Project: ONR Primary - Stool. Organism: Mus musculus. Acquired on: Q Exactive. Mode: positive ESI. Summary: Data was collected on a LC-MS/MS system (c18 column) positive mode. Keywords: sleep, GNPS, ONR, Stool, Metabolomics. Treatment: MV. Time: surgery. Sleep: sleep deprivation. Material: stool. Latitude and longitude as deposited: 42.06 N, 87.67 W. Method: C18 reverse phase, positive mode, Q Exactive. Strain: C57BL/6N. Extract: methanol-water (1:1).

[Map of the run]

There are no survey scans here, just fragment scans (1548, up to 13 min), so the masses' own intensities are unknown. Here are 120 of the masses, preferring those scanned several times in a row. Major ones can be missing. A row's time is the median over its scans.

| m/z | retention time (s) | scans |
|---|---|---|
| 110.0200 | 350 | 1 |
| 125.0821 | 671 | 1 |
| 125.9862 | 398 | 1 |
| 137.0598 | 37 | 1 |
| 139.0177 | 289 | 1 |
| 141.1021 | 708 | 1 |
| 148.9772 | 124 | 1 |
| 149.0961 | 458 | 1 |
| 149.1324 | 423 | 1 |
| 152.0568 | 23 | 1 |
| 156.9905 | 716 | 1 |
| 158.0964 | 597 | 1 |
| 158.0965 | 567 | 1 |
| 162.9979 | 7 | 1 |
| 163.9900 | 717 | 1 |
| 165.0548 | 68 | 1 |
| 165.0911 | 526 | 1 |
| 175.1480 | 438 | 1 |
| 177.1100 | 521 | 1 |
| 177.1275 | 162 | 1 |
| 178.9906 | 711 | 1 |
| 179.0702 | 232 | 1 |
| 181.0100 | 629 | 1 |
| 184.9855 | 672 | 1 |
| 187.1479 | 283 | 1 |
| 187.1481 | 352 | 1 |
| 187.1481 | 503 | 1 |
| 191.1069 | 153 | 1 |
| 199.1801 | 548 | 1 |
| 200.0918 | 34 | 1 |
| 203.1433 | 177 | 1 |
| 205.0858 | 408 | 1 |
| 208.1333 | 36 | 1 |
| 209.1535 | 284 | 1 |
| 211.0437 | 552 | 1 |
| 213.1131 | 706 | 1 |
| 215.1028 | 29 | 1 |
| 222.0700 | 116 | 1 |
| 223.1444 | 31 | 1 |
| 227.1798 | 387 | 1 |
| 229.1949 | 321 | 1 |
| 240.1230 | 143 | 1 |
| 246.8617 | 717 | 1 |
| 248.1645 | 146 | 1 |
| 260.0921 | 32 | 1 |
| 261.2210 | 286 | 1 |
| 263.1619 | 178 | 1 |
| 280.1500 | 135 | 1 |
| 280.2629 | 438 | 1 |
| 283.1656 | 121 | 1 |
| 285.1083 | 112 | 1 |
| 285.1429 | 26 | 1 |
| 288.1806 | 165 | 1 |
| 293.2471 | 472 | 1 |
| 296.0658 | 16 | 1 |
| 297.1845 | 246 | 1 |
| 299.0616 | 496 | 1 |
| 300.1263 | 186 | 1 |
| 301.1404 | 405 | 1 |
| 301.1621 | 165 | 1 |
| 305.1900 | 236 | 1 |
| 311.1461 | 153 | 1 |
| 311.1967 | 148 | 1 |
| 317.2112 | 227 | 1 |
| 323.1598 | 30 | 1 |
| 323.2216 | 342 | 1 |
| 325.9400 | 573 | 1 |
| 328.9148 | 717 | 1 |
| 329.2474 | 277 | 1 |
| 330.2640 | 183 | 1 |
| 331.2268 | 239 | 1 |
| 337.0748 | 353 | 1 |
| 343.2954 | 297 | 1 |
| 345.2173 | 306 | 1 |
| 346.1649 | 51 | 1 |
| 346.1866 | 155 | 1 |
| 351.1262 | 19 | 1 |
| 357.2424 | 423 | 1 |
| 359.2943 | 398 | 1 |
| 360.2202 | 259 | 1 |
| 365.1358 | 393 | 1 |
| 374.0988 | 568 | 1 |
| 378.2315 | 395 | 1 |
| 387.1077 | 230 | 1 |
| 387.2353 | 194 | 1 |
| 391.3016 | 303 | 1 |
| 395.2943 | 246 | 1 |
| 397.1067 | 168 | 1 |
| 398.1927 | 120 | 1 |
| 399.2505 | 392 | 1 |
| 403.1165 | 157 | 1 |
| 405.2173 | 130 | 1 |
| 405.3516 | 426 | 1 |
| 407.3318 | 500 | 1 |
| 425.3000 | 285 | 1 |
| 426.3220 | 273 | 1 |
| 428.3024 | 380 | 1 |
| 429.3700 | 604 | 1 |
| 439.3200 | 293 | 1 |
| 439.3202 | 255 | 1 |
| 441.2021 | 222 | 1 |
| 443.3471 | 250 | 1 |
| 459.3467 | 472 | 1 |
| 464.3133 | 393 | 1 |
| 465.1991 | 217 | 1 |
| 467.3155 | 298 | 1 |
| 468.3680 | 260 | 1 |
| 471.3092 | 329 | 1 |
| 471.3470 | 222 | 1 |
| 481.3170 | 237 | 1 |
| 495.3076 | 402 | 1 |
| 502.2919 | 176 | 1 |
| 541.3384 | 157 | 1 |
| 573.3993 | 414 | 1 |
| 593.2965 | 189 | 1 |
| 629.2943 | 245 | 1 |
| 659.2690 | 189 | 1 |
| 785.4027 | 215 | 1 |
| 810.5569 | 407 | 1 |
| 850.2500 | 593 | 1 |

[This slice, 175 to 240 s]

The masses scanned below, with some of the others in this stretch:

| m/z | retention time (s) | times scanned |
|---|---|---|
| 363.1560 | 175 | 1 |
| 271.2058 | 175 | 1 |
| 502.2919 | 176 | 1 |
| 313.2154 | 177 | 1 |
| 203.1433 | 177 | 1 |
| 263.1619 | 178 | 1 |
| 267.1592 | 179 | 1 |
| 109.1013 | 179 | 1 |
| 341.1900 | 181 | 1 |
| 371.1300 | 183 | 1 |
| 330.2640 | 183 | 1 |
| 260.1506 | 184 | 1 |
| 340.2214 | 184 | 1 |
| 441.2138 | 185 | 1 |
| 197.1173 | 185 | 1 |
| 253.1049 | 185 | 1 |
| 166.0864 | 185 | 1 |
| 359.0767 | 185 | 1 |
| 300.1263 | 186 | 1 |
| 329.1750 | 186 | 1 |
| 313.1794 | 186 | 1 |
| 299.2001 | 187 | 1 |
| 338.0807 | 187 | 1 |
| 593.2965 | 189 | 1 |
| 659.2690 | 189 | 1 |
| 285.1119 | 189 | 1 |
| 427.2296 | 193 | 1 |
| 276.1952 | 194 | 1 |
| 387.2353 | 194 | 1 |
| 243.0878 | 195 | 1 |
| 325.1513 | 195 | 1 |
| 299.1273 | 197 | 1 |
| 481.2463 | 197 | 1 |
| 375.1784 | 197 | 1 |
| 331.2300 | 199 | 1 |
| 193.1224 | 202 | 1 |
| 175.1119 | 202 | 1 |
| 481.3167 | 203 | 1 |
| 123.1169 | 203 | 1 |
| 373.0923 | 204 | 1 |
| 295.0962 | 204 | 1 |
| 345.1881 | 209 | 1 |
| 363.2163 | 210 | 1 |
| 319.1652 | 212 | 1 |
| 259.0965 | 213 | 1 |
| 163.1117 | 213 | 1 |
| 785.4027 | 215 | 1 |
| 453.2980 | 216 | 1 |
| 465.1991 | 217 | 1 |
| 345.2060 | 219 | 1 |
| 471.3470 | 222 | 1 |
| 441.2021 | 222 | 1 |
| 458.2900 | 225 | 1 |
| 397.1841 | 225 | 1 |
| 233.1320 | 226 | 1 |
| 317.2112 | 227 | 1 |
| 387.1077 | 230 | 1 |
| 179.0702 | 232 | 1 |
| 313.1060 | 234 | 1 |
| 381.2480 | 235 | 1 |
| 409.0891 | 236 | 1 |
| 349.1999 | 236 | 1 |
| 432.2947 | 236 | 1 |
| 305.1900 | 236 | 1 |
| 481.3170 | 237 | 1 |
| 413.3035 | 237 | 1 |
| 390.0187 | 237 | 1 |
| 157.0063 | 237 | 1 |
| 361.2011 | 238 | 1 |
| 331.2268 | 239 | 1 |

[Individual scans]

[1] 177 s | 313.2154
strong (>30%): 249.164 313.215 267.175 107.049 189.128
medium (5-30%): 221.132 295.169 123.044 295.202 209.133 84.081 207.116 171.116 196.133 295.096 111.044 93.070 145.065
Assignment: Losses from the precursor: C2H6O to 267.175. Fragments with one fitting formula: 171.116 C13H15+, 123.044 C7H7O2+, 111.044 C6H7O2+, 107.049 C7H7O+, 93.070 C7H9+, 84.081 C5H10N+.

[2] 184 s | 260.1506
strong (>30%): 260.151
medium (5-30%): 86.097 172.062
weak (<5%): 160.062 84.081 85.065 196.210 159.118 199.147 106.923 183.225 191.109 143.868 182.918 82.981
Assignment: Fragments with one fitting formula: 86.097 C5H12N+, 85.065 C5H9O+, 84.081 C5H10N+.

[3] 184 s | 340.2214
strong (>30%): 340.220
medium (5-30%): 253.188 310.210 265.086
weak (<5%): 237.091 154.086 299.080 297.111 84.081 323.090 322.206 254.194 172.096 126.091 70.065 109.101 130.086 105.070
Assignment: Fragments with one fitting formula: 154.086 C8H12NO2+, 84.081 C5H10N+.

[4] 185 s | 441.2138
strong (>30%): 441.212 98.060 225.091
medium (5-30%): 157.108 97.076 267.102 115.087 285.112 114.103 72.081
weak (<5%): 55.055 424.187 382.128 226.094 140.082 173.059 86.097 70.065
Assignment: Likely formula C23H28N4O5 ([M+H]+, ion C23H29N4O5+).
Peak formulas, by exact mass:
441.212 precursor
424.187 C23H26N3O5+ (NH3 lost)
285.112 C17H17O4+
267.102 C17H15O3+
225.091 C15H13O2+
157.108 C6H13N4O+
140.082 C6H10N3O+
115.087 C5H11N2O+
114.103 C5H12N3+
98.060 C5H8NO+
97.076 C5H9N2+
72.081 C4H10N+
55.055 C4H7+
Ranked candidates for C23H28N4O5 [M+H]+:
N=C(N)NCCCCNC(=O)C1c2cc(CCC(=O)O)ccc2OC1c1ccc(O)cc1 (in silico): 13%
N=C(N)NCCCCNC(=O)C1C(c2ccc(O)cc2)C(C(=O)O)C1c1ccc(O)cc1 (in silico): 3%
none of these: 84%

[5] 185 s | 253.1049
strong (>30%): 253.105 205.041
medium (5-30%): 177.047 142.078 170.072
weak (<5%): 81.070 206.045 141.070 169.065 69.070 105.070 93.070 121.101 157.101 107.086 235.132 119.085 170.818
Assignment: Best ion formula, uncertain: C11H18NaO5+. This ion alone may not settle the call.

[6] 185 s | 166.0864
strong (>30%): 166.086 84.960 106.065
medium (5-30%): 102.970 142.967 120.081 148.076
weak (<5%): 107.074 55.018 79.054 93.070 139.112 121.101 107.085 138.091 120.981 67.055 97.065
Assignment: Likely formula C9H11NO2 ([M+H]+, ion C9H12NO2+).

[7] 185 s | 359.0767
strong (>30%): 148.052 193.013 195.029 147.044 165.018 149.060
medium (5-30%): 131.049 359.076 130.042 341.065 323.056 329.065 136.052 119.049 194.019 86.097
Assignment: Likely formula C18H14O8 ([M+H]+, ion C18H15O8+).
Peak formulas, by exact mass:
359.076 precursor
341.065 C18H13O7+ (H2O lost)
329.065 C17H13O7+ (CH2O lost)
323.056 C18H11O6+ (2 H2O lost)
195.029 C9H7O5+
193.013 C9H5O5+
165.018 C8H5O4+
149.060 C9H9O2+
148.052 C9H8O2+•
147.044 C9H7O2+
131.049 C9H7O+
130.042 C9H6O+•
119.049 C8H7O+
Ranked candidates for C18H14O8 [M+H]+:
O=c1ccc2cc3c(c(O)c2o1)OC(CO)C(c1ccc(O)c(O)c1)O3 (in silico): 6%
O=c1ccc2cc(O)c3c(c2o1)OC(CO)C(c1ccc(O)c(O)c1)O3 (in silico): 6%
none of these: 88%

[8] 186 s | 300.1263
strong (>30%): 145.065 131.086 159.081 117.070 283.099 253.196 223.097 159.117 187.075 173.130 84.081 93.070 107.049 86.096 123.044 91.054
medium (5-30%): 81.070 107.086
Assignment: Ion formula C14H22NO4S+; adduct and structure open.
Peak formulas, by exact mass:
283.099 C14H19O4S+ (NH3 lost)
223.097 C12H15O4+ (C2H7NS lost)
187.075 C12H11O2+
159.117 C12H15+
159.081 C11H11O+
145.065 C10H9O+
131.086 C10H11+
123.044 C7H7O2+
117.070 C9H9+
107.086 C8H11+
107.049 C7H7O+
93.070 C7H9+
91.054 C7H7+
81.070 C6H9+

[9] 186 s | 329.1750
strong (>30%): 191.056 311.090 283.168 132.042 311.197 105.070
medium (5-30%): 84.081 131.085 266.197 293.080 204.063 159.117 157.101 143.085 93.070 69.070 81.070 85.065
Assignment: Fragments with one fitting formula: 159.117 C12H15+, 157.101 C12H13+, 143.085 C11H11+, 131.085 C10H11+, 105.070 C8H9+, 93.070 C7H9+, 85.065 C5H9O+, 84.081 C5H10N+, 81.070 C6H9+, 69.070 C5H9+.

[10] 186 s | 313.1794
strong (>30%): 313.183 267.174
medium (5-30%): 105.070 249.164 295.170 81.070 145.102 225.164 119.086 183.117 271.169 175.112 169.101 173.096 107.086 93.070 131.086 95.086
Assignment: Losses from the precursor: H2O to 295.170, C2H2O to 271.169, CH2O2 to 267.174, CH2O2 + H2O to 249.164. Fragments with one fitting formula: 169.101 C13H13+, 145.102 C11H13+, 131.086 C10H11+, 119.086 C9H11+, 107.086 C8H11+, 105.070 C8H9+, 95.086 C7H11+, 93.070 C7H9+, 81.070 C6H9+.

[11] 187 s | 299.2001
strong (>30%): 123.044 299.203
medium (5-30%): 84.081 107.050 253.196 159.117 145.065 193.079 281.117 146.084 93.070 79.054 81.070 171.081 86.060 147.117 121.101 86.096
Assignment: Losses from the precursor: CH2O2 to 253.196. Fragments with one fitting formula: 159.117 C12H15+, 147.117 C11H15+, 123.044 C7H7O2+, 121.101 C9H13+, 107.050 C7H7O+, 93.070 C7H9+, 86.096 C5H12N+, 86.060 C4H8NO+, 84.081 C5H10N+, 81.070 C6H9+, 79.054 C6H7+.

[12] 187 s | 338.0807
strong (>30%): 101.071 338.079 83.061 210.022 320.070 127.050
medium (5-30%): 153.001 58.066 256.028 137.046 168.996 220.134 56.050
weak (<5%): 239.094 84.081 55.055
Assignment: Likely formula C14H15N3O5S ([M+H]+, ion C14H16N3O5S+).
Peak formulas, by exact mass:
338.079 precursor
320.070 C14H14N3O4S+ (H2O lost)
256.028 C10H10NO5S+ (C4H6N2 lost)
210.022 C9H8NO3S+
168.996 C7H5O3S+
153.001 C7H5O2S+
127.050 C5H7N2O2+
101.071 C4H9N2O+
84.081 C5H10N+
83.061 C4H7N2+
58.066 C3H8N+
56.050 C3H6N+

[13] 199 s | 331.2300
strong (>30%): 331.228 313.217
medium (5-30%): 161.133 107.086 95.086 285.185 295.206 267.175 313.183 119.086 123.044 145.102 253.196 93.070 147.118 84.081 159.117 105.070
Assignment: Fragments with one fitting formula: 123.044 C7H7O2+, 119.086 C9H11+, 107.086 C8H11+, 105.070 C8H9+, 95.086 C7H11+, 93.070 C7H9+, 84.081 C5H10N+.

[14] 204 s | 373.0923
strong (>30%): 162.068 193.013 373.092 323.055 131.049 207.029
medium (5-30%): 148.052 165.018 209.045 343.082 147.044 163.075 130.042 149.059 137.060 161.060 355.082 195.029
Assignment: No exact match. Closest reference: Cleomiscosin A, COc1cc(C2Oc3c(OC)cc4ccc(=O)oc4c3OC2CO)ccc1O ([M+H]+ 387.1074), shifted by -14.0157 (-CH2). So [M+H]+ of C19H16O8. The link is tentative.
Peak formulas, by exact mass:
373.092 precursor
355.082 C19H15O7+ (H2O lost)
343.082 C18H15O7+ (CH2O lost)
323.055 C18H11O6+
209.045 C10H9O5+
207.029 C10H7O5+
195.029 C9H7O5+
193.013 C9H5O5+
165.018 C8H5O4+
163.075 C10H11O2+
162.068 C10H10O2+•
161.060 C10H9O2+
149.059 C9H9O2+
148.052 C9H8O2+•
147.044 C9H7O2+
137.060 C8H9O2+
131.049 C9H7O+
130.042 C9H6O+•

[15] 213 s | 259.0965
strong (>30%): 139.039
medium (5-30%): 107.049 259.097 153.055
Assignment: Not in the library, but it fragments like Afzelechin (Oc1ccc(C2Oc3cc(O)cc(O)c3CC2O)cc1) offset by -15.9949 = -O. Ion C15H15O4+, neutral C15H14O4. The link is tentative.
Peak formulas, by exact mass:
259.097 precursor
153.055 C8H9O3+
139.039 C7H7O3+
107.049 C7H7O+

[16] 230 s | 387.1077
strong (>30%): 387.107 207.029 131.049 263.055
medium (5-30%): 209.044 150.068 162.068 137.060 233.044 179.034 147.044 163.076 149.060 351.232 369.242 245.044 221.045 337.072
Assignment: Likely formula C20H18O8 ([M+H]+, ion C20H19O8+). Class: Coumarinolignans.
Peak formulas, by exact mass:
387.107 precursor
337.072 C19H13O6+
263.055 C13H11O6+
245.044 C13H9O5+
233.044 C12H9O5+
221.045 C11H9O5+
209.044 C10H9O5+
207.029 C10H7O5+
179.034 C9H7O4+
163.076 C10H11O2+
162.068 C10H10O2+•
150.068 C9H10O2+•
149.060 C9H9O2+
147.044 C9H7O2+
137.060 C8H9O2+
131.049 C9H7O+
Ranked candidates for C20H18O8 [M+H]+:
Cleomiscosin B, COc1cc(C2Oc3c(c(OC)cc4ccc(=O)oc34)OC2CO)ccc1O: 13%
Cleomiscosin A, COc1cc(C2Oc3c(OC)cc4ccc(=O)oc4c3OC2CO)ccc1O: 12%
none of these: 75%

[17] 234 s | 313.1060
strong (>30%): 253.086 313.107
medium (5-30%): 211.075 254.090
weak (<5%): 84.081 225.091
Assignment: Best ion formula, uncertain: C18H17O5+.
Peak formulas, by exact mass:
313.107 precursor
253.086 C16H13O3+ (C2H4O2 lost)
211.075 C14H11O2+
Ranked candidates for C18H16O5 [M+H]+:
Combretastatin D-1, O=C1CCc2ccc(O)c(c2)Oc2ccc(cc2)C2OC2CO1: 26%
O=C1CCc2ccc(O)c(c2)Oc2cccc(c2)C2OC2CO1: 4%
none of these: 70%

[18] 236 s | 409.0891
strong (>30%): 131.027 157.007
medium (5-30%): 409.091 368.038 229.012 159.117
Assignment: Best ion formula, uncertain: C20H18NaO8+. This scan alone may not settle the call. Some main peaks are unassigned, so the spectrum may be mixed.

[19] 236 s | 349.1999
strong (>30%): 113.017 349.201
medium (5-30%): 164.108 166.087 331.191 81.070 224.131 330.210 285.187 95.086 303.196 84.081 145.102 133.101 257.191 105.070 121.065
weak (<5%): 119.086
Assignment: Ion formula C20H29O5+; adduct and structure open. This scan alone may not settle the call. Some main peaks are unassigned, so the spectrum may be mixed.

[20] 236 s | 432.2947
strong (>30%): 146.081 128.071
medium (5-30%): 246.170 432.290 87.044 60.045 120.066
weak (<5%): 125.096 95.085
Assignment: Best ion formula, uncertain: C22H42NO7+. This scan alone may not settle the call.
Peak formulas, by exact mass:
246.170 C12H24NO4+
146.081 C6H12NO3+
128.071 C6H10NO2+
120.066 C4H10NO3+
87.044 C4H7O2+
60.045 C2H6NO+

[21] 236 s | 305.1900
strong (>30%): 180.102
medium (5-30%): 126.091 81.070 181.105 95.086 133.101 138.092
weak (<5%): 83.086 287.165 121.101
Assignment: Fragments with one fitting formula: 133.101 C10H13+, 126.091 C7H12NO+, 95.086 C7H11+, 81.070 C6H9+.

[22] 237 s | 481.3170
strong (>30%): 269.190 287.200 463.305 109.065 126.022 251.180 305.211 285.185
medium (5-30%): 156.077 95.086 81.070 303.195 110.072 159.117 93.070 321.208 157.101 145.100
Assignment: Losses from the precursor: H2O to 463.305. Fragments with one fitting formula: 159.117 C12H15+, 157.101 C12H13+, 156.077 C6H10N3O2+, 109.065 C7H9O+, 95.086 C7H11+, 93.070 C7H9+, 81.070 C6H9+. Tentative formulas, best first: C28H41N4O3+, score 0.29.

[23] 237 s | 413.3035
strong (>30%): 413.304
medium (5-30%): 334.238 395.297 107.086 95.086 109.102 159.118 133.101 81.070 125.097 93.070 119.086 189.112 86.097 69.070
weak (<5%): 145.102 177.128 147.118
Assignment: Fragments with one fitting formula: 159.118 C12H15+, 133.101 C10H13+, 125.097 C8H13O+, 119.086 C9H11+, 109.102 C8H13+, 107.086 C8H11+, 95.086 C7H11+, 93.070 C7H9+, 86.097 C5H12N+, 81.070 C6H9+, 69.070 C5H9+.

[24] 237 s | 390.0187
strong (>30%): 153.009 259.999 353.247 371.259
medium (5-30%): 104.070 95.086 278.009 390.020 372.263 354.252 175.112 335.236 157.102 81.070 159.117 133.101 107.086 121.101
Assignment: Likely formula C14H13N3O5S2 ([M+Na]+, ion C14H13N3NaO5S2+). Class: Benzothiazines.
Peak formulas, by exact mass:
390.020 precursor
278.009 C10H9NNaO5S+
259.999 C10H7NNaO4S+
157.102 C12H13+
153.009 C4H6N2NaOS+
107.086 C8H11+
81.070 C6H9+
Ranked candidates for C14H13N3O5S2 [M+Na]+:
5'-hydroxymethyl-5'-desmethylmeloxicam, CN1C(C(=O)Nc2ncc(CO)s2)=C(O)c2ccccc2S1(=O)=O: 48%
Cc1cnc(N(O)C(=O)C2=C(O)c3ccccc3S(=O)(=O)N2C)s1: 7%
Cc1cnc(NOC(=O)C2=C(O)c3ccccc3S(=O)(=O)N2C)s1: 3%
none of these: 42%

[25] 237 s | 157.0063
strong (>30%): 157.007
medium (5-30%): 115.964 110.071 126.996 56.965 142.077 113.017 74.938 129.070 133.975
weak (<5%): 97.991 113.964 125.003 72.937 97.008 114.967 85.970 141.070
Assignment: Losses from the precursor: CH2O to 126.996, CO2 to 113.017.

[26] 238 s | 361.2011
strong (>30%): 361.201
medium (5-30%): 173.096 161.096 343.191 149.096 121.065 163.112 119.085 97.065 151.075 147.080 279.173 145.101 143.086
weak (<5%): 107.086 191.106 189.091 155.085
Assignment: Ion formula C21H29O5+; adduct and structure open.
Peak formulas, by exact mass:
361.201 precursor
343.191 C21H27O4+ (H2O lost)
279.173 C20H23O+
191.106 C12H15O2+
189.091 C12H13O2+
173.096 C12H13O+
163.112 C11H15O+
161.096 C11H13O+
155.085 C12H11+
151.075 C9H11O2+
149.096 C10H13O+
147.080 C10H11O+
145.101 C11H13+
143.086 C11H11+
121.065 C8H9O+
119.085 C9H11+
107.086 C8H11+
97.065 C6H9O+

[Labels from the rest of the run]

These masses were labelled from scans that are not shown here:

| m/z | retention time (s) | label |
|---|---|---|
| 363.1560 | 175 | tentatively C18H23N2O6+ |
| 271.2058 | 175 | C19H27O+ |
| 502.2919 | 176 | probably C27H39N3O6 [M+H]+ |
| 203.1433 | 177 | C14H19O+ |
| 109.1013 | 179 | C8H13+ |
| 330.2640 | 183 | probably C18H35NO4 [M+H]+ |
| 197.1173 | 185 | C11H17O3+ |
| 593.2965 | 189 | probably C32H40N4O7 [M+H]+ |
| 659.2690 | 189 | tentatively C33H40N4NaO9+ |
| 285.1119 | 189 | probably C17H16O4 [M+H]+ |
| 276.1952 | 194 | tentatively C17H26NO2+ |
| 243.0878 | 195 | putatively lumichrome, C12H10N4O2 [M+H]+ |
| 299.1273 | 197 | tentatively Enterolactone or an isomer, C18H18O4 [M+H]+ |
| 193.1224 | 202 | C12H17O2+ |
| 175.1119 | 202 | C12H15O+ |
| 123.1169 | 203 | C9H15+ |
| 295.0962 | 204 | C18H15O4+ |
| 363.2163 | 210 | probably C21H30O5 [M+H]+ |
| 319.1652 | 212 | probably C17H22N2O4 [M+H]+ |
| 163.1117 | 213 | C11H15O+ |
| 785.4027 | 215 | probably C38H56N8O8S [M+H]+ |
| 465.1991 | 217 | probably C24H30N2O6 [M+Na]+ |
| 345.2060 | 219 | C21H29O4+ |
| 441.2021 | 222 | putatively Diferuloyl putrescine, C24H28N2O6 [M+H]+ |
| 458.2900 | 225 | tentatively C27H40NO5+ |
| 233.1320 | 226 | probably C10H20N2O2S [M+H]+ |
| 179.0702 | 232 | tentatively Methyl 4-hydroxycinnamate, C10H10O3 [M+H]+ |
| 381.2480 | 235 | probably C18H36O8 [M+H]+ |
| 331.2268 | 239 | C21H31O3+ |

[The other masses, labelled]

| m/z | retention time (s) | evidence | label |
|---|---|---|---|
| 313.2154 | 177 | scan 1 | not assigned |
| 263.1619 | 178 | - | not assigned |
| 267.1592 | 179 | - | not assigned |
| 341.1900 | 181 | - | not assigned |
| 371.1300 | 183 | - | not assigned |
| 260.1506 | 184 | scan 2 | not assigned |
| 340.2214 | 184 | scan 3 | not assigned |
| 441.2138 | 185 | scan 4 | probably C23H28N4O5 [M+H]+ |
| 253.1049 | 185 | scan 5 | tentatively C11H18NaO5+ |
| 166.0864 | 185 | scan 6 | probably C9H11NO2 [M+H]+ |
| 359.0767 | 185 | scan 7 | probably C18H14O8 [M+H]+ |
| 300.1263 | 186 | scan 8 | C14H22NO4S+ |
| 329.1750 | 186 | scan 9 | not assigned |
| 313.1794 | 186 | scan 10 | not assigned |
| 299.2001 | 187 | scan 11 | not assigned |
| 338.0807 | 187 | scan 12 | probably C14H15N3O5S [M+H]+ |
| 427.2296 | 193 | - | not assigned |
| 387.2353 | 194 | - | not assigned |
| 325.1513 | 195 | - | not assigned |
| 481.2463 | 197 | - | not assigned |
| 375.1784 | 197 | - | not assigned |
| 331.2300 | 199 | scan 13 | not assigned |
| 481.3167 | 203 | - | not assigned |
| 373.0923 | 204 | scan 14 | probably C19H16O8 [M+H]+ |
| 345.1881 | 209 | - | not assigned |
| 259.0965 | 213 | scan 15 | C15H15O4+ |
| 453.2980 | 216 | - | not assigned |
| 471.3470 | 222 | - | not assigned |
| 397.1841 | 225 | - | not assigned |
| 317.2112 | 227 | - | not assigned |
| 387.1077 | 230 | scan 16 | probably C20H18O8 [M+H]+ |
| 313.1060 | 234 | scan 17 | tentatively C18H17O5+ |
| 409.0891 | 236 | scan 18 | tentatively C20H18NaO8+ (the spectrum may be mixed) |
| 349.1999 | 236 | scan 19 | probably C20H29O5+ (the spectrum may be mixed) |
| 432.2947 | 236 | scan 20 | tentatively C22H42NO7+ |
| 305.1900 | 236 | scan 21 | not assigned |
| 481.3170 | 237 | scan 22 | not assigned |
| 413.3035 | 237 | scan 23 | not assigned |
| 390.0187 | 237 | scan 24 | probably C14H13N3O5S2 [M+Na]+ |
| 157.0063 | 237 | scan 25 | not assigned |
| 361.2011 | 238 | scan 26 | C21H29O5+ |